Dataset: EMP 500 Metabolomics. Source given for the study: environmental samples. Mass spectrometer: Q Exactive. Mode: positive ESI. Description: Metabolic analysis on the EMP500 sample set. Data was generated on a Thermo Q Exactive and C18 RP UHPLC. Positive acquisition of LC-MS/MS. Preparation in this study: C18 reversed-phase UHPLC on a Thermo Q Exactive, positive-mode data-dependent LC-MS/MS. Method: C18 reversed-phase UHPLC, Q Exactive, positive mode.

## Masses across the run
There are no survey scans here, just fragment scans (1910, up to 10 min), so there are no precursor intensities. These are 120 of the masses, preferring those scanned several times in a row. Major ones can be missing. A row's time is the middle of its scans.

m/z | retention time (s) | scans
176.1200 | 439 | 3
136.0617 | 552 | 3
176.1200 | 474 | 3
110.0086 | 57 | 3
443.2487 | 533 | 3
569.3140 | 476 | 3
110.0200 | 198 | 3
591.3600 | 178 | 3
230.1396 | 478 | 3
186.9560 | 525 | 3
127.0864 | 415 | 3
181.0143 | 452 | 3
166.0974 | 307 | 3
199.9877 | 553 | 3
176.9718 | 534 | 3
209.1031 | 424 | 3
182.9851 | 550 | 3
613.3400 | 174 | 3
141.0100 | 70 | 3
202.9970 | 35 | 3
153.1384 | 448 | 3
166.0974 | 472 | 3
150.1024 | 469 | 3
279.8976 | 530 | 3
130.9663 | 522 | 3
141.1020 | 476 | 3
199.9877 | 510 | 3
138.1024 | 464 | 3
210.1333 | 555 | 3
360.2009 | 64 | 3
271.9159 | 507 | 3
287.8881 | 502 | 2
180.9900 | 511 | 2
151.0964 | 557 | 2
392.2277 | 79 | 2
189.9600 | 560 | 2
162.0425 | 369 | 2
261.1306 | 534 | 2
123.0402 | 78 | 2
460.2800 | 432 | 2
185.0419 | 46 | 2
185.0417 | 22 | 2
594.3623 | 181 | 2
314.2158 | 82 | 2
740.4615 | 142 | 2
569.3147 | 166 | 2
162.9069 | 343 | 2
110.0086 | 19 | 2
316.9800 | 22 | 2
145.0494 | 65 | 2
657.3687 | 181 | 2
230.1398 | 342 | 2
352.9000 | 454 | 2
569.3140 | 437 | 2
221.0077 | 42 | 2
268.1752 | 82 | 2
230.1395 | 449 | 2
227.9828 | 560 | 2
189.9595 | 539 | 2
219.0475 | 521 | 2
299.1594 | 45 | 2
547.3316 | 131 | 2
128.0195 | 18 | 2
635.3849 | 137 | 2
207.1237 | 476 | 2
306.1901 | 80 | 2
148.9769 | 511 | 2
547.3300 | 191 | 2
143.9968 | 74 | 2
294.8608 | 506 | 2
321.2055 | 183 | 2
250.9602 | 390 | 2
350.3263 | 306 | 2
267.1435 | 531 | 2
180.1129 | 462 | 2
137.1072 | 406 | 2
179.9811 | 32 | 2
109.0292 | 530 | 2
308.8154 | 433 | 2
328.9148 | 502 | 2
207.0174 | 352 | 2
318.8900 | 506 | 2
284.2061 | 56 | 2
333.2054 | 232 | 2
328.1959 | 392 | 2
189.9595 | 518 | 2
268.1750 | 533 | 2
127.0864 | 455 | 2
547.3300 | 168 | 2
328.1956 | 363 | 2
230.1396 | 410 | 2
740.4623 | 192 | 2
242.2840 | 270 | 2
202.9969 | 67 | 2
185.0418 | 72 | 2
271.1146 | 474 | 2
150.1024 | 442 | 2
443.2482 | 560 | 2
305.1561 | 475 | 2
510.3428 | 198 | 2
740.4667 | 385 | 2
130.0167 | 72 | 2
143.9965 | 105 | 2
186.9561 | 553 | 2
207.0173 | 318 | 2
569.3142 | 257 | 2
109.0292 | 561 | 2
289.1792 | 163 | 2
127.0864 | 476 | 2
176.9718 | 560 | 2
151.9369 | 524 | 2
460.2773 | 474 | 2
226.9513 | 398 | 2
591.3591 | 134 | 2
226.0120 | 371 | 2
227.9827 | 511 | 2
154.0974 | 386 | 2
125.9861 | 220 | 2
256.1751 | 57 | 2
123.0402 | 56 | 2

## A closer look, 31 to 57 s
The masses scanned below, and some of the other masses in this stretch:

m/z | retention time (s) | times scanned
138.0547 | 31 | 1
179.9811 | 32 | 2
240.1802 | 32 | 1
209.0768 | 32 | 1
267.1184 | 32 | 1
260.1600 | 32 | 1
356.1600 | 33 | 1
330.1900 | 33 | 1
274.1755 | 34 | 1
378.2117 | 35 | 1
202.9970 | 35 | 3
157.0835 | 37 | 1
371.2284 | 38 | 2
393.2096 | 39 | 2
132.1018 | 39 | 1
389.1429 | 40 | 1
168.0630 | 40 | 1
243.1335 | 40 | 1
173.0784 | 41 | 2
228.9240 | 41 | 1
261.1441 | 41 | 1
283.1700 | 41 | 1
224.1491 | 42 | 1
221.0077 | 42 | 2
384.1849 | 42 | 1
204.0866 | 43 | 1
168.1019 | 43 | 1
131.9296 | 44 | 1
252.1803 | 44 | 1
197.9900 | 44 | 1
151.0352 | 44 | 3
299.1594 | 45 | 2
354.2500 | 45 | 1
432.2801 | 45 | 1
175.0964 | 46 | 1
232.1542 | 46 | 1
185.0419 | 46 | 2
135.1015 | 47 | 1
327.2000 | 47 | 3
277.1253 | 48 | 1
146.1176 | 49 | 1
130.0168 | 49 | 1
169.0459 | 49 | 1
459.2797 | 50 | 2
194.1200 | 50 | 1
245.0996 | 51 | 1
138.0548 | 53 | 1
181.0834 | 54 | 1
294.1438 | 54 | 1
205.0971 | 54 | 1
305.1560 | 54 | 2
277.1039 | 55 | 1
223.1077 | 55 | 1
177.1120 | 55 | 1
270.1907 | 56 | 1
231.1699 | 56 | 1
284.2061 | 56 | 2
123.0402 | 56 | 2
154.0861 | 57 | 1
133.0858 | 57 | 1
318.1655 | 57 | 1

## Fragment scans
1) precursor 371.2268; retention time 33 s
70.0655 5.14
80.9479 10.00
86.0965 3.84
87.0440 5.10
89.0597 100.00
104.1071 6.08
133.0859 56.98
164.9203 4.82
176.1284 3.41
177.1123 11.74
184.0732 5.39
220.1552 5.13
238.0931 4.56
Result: [M+H]+ of C16H34O9, probably Octaethylene glycol, OCCOCCOCCOCCOCCOCCOCCOCCO. (p = 0.71). Class: Organooxygen compounds.
Peak formulas, by exact mass: 177.1123 C8H17O4+ (piece *CCOCCOCCOCCO); 89.0597 C4H9O2+ (piece *CCOCCO); 87.0440 C4H7O2+
Ranked candidates for C16H34O9 [M+H]+: Octaethylene glycol, OCCOCCOCCOCCOCCOCCOCCOCCO, p=0.71; something else, p=0.29

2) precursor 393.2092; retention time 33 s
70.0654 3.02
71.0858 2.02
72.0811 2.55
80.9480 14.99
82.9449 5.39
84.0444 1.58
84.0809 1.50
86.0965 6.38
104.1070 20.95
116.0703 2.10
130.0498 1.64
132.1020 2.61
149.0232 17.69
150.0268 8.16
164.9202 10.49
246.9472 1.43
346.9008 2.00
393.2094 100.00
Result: Low-mass fragments fit 132.1020 C6H14NO2+, 130.0498 C5H8NO3+, 116.0703 C5H10NO2+, 104.1070 C5H14NO+, 86.0965 C5H12N+, 84.0809 C5H10N+, 84.0444 C4H6NO+, 72.0811 C4H10N+, 71.0858 C5H11+, 70.0654 C4H8N+. Often a marker: 104.1070 (choline), 86.0965 (leucine or isoleucine immonium); isomers are possible.

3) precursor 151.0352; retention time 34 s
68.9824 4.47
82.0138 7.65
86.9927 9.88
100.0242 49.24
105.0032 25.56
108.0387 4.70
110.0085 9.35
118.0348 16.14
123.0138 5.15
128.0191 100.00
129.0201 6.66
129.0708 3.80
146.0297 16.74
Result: Likely magnesium adduct ion: MgC5H7N2O2+. (p = 0.79)

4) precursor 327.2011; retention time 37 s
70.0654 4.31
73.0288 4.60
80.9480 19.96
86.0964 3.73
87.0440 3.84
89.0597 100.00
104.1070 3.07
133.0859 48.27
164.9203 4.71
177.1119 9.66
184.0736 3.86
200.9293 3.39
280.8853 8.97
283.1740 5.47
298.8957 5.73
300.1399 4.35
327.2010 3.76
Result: [M+H]+ of C14H30O8, probably heptaethylene glycol, OCCOCCOCCOCCOCCOCCOCCO. A better scan would help confirm this. (p = 0.82).
Peak formulas, by exact mass: 327.2010 precursor; 177.1119 C8H17O4+ (piece *CCOCCOCCOCCO); 89.0597 C4H9O2+ (piece *CCOCCO); 73.0288 C3H5O2+
Ranked candidates for C14H30O8 [M+H]+: heptaethylene glycol, OCCOCCOCCOCCOCCOCCOCCO, p=0.82; something else, p=0.18

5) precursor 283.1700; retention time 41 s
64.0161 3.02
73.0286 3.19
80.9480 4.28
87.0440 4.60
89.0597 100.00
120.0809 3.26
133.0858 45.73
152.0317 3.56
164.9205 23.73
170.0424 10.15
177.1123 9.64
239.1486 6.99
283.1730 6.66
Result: Low-mass fragments fit 89.0597 C4H9O2+. Often a marker: 89.0597 (polyethylene glycol unit); isomers are possible.

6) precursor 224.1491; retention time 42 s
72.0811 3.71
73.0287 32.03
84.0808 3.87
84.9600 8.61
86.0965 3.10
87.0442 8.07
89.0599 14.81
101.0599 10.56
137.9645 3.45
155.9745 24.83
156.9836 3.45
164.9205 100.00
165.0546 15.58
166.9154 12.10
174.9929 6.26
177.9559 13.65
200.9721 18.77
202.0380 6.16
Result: Composition C9H22NO5+; not identified further. A better scan would help confirm this. Much of the strong signal is not assigned to this ion.

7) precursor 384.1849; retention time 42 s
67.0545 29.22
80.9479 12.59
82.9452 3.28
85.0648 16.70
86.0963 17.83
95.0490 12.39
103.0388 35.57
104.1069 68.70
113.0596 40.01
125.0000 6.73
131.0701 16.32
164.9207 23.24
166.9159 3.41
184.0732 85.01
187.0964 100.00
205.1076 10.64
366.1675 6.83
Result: Low-mass fragments fit 131.0701 C6H11O3+, 113.0596 C6H9O2+, 104.1069 C5H14NO+, 103.0388 C4H7O3+, 95.0490 C6H7O+, 86.0963 C5H12N+, 85.0648 C5H9O+, 67.0545 C5H7+. Often a marker: 104.1069 (choline); isomers are possible.

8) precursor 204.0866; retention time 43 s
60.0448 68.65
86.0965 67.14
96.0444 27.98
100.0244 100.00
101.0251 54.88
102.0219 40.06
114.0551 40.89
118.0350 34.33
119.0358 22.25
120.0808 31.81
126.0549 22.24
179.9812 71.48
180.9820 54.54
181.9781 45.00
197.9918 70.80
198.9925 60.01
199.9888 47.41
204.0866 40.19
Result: Composition C8H14NO5+; not identified further. A better scan would help confirm this. Much of the strong signal is not assigned to this ion.

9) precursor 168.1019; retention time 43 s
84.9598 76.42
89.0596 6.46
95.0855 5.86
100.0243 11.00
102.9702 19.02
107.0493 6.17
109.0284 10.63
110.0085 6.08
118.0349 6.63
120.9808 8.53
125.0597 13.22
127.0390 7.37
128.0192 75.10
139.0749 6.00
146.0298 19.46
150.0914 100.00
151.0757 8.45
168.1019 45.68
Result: Tentative composition C9H14NO2+. Much of the strong signal is not assigned to this ion.

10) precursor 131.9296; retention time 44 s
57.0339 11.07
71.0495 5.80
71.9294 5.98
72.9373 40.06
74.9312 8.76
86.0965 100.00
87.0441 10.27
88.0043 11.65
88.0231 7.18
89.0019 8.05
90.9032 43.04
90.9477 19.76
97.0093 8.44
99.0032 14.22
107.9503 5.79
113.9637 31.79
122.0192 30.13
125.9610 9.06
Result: Likely iron adduct ion: FeC2H3NCl+. (p = 0.97)

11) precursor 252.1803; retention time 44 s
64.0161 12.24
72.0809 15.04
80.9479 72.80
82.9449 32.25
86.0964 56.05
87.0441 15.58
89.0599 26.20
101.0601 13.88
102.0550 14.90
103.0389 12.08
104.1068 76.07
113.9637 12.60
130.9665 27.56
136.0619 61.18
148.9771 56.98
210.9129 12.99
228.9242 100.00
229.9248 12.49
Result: Tentative composition C11H26NO5+. Another ion of the same compound would help confirm this.

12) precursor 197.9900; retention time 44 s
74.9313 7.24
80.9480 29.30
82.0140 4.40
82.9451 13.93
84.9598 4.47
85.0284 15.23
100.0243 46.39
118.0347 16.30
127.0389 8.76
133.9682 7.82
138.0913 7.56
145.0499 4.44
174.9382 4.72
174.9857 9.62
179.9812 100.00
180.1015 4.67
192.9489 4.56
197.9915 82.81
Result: No confident match or formula.

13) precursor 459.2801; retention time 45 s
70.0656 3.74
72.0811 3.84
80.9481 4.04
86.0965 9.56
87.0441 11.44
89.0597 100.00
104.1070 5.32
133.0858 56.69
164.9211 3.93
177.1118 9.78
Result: Tentatively decaethylene glycol, OCCOCCOCCOCCOCCOCCOCCOCCOCCOCCO (C20H42O11, [M+H]+). (p = 0.65). Class: Organooxygen compounds.
Peak formulas, by exact mass: 177.1118 C8H17O4+; 89.0597 C4H9O2+; 87.0441 C4H7O2+
Ranked candidates for C20H42O11 [M+H]+: decaethylene glycol, OCCOCCOCCOCCOCCOCCOCCOCCOCCOCCO, p=0.65; something else, p=0.35

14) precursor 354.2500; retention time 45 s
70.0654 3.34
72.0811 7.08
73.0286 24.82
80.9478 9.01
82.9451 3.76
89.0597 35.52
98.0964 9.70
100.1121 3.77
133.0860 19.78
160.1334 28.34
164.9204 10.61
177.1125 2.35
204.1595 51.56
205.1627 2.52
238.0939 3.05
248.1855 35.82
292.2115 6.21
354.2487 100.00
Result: Tentative composition C16H36NO7+. (p = 0.51).
Peak formulas, by exact mass: 354.2487 precursor; 292.2115 C14H30NO5+; 248.1855 C12H26NO4+; 204.1595 C10H22NO3+; 177.1125 C8H17O4+; 160.1334 C8H18NO2+; 100.1121 C6H14N+; 98.0964 C6H12N+; 89.0597 C4H9O2+; 73.0286 C3H5O2+; 72.0811 C4H10N+; 70.0654 C4H8N+

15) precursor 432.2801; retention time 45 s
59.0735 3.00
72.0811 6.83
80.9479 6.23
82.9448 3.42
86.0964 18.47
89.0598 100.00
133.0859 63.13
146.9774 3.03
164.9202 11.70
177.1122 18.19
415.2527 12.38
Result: [M+NH4]+ of C18H38O10, probably Nonaethylene glycol, OCCOCCOCCOCCOCCOCCOCCOCCOCCO. (p = 0.85). Class: Organooxygen compounds.
Peak formulas, by exact mass: 415.2527 C18H39O10+; 177.1122 C8H17O4+ (piece *CCOCCOCCOCCO); 89.0598 C4H9O2+ (piece *CCOCCO)
Ranked candidates for C18H38O10 [M+NH4]+: Nonaethylene glycol, OCCOCCOCCOCCOCCOCCOCCOCCOCCO, p=0.85; something else, p=0.15

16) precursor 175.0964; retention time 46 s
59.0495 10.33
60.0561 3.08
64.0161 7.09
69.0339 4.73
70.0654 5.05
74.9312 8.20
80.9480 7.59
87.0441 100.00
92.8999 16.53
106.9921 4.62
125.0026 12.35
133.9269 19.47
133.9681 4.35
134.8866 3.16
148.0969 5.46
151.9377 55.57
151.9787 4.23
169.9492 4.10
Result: Ion C8H15O4+, likely [M+H]+ of C8H14O4; structure open. (p = 0.74).
Peak formulas, by exact mass: 87.0441 C4H7O2+; 69.0339 C4H5O+; 59.0495 C3H7O+
Ranked candidates for C8H14O4 [M+H]+: Fructone, CCOC(=O)CC1(C)OCCO1, p=0.35; propyl 1,4-dioxane-2-carboxylate, CCCOC(=O)C1COCCO1, p=0.13; propan-2-yl 1,4-dioxane-2-carboxylate, CC(C)OC(=O)C1COCCO1, p=0.04; something else, p=0.48

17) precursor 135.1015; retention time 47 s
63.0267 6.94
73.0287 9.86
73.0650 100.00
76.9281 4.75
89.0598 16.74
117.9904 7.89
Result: [M+H]+ of C6H14O3, probably 2-(2-Ethoxyethoxy)ethanol, CCOCCOCCO. (p = 0.79). Class: Organooxygen compounds.
Peak formulas, by exact mass: 89.0598 C4H9O2+; 73.0650 C4H9O+ (piece *CCOCC); 73.0287 C3H5O2+
Ranked candidates for C6H14O3 [M+H]+: 2-(2-Ethoxyethoxy)ethanol, CCOCCOCCO, p=0.79; something else, p=0.21

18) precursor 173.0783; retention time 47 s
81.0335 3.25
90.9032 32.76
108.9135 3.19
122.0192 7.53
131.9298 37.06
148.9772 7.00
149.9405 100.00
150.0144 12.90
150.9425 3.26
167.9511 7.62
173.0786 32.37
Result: Tentative composition C6H14NaO4+. Much of the strong signal is not assigned to this ion.

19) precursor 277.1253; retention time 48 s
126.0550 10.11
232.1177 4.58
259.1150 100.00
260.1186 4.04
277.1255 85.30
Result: Tentative composition C10H22NaO7+. Another ion of the same compound would help confirm this. (p = 0.88).
Peak formulas, by exact mass: 277.1255 precursor; 259.1150 C10H20NaO6+

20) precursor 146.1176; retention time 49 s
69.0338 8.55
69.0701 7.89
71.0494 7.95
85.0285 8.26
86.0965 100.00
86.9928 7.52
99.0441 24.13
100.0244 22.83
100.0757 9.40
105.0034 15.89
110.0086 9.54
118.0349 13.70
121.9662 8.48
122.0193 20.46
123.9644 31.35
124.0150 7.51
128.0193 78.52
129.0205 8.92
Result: Composition C7H16NO2+; not identified further. A better scan would help confirm this. Much of the strong signal is not assigned to this ion.

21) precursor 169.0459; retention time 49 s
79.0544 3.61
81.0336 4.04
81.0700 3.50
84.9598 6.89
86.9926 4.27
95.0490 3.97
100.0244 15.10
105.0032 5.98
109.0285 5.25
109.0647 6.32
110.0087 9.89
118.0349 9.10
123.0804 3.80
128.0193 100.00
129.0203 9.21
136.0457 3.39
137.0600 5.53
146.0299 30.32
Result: Likely magnesium adduct ion: MgC5H9N2O3+. (p = 0.93)

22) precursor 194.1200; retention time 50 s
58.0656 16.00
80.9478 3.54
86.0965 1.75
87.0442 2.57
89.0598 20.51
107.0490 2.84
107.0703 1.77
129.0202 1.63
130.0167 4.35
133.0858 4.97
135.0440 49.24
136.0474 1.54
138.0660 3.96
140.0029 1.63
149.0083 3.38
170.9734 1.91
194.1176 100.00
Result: Ion C11H16NO2+, likely [M+H]+ of C11H15NO2; structure open. (p = 0.81).
Peak formulas, by exact mass: 194.1176 precursor; 135.0440 C8H7O2+; 107.0490 C7H7O+; 87.0442 C4H7O2+; 58.0656 C3H8N+
Ranked candidates for C11H15NO2 [M+H]+: Butyl 4-aminobenzoate, CCCCOC(=O)c1ccc(N)cc1, p=0.20; pentyl pyridine-4-carboxylate, CCCCCOC(=O)c1ccncc1, p=0.04; something else, p=0.76

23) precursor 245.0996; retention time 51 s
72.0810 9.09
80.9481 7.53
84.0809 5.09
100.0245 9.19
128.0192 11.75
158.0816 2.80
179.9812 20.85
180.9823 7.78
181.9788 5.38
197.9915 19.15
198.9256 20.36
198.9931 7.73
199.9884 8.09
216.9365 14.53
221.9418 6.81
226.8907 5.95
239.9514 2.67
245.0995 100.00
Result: Low-mass fragments fit 84.0809 C5H10N+, 72.0810 C4H10N+. Often a marker: 84.0809 (lysine or pipecolate immonium); isomers are possible.

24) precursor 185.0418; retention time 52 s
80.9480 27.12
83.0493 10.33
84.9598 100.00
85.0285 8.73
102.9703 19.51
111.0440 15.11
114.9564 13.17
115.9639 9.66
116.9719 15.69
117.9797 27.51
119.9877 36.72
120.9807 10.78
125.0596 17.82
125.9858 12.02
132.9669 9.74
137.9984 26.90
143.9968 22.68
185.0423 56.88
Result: Tentative composition C6H10NaO5+. A better scan would help confirm this. Much of the strong signal is not assigned to this ion.

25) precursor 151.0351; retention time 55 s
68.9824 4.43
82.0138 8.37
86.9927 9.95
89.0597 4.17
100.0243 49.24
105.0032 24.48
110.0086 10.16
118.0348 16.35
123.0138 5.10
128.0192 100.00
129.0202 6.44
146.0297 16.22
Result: Likely magnesium adduct ion: MgC5H7N2O2+. (p = 0.79)

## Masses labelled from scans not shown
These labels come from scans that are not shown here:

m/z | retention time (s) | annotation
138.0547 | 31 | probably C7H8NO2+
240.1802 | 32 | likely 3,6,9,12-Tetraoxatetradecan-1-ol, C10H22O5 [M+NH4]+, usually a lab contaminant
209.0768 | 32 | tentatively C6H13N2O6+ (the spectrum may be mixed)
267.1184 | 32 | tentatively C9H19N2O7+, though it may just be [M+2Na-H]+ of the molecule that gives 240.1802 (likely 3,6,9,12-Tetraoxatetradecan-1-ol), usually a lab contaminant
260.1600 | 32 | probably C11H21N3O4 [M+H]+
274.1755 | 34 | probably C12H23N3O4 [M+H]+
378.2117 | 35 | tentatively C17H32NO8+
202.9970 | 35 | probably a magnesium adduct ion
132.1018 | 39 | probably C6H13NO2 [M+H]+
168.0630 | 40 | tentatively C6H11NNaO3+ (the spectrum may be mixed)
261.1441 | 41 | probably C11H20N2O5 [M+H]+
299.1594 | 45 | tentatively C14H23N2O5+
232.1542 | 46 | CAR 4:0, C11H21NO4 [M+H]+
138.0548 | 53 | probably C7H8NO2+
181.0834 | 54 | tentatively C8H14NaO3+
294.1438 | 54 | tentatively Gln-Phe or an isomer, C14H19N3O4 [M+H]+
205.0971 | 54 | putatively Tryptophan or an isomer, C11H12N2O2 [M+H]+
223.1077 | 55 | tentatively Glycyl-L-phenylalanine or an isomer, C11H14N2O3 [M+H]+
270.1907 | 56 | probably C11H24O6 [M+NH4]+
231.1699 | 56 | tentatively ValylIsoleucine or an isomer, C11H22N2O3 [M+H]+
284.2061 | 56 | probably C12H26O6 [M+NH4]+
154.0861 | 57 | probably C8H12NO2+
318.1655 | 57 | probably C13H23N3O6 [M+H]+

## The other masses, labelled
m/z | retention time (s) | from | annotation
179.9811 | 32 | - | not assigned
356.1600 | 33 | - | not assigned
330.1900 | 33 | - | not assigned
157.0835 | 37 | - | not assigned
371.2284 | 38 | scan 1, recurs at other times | likely Octaethylene glycol, C16H34O9 [M+H]+, usually a lab contaminant (perhaps background, or a peak's tail)
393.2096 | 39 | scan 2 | not assigned
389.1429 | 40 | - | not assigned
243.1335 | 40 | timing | probably [M+H-H2O]+ of the molecule that gives 261.1441 (C11H20N2O5)
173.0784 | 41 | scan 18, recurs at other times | tentatively C6H14NaO4+ (the spectrum may be mixed) (perhaps background, or a peak's tail)
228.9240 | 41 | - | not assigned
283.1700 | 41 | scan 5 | not assigned
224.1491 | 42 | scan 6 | probably C9H22NO5+ (the spectrum may be mixed)
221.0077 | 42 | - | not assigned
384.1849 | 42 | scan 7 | not assigned
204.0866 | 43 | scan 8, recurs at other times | probably C8H14NO5+ (the spectrum may be mixed) (perhaps background, or a peak's tail)
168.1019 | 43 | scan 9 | tentatively C9H14NO2+ (the spectrum may be mixed)
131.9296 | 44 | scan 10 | probably an iron adduct ion
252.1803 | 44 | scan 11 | tentatively C11H26NO5+
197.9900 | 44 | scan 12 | not assigned
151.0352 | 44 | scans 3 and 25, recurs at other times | probably a magnesium adduct ion (perhaps background, or a peak's tail)
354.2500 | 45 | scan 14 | tentatively C16H36NO7+
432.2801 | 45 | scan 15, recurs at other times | likely Nonaethylene glycol, C18H38O10 [M+NH4]+, usually a lab contaminant (perhaps background, or a peak's tail)
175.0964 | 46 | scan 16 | probably C8H14O4 [M+H]+
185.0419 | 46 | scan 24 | tentatively C6H10NaO5+ (the spectrum may be mixed)
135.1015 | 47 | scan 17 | likely 2-(2-Ethoxyethoxy)ethanol, C6H14O3 [M+H]+, usually a lab contaminant
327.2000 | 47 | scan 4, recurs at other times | likely heptaethylene glycol, C14H30O8 [M+H]+, usually a lab contaminant (perhaps background, or a peak's tail)
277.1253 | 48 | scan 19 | tentatively C10H22NaO7+
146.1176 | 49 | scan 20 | probably C7H16NO2+ (the spectrum may be mixed)
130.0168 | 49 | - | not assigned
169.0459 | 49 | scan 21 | probably a magnesium adduct ion
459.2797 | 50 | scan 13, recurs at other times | tentatively decaethylene glycol, C20H42O11 [M+H]+, usually a lab contaminant (perhaps background, or a peak's tail)
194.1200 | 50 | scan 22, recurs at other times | probably C11H15NO2 [M+H]+ (perhaps background, or a peak's tail)
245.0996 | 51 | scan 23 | not assigned
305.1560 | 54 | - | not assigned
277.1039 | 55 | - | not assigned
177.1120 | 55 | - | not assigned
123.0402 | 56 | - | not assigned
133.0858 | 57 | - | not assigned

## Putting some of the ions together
- At 41 s, 2 masses probably come from one molecule, C11H20N2O5: 261.1441 [M+H]+ and 243.1335 [M+H-H2O]+.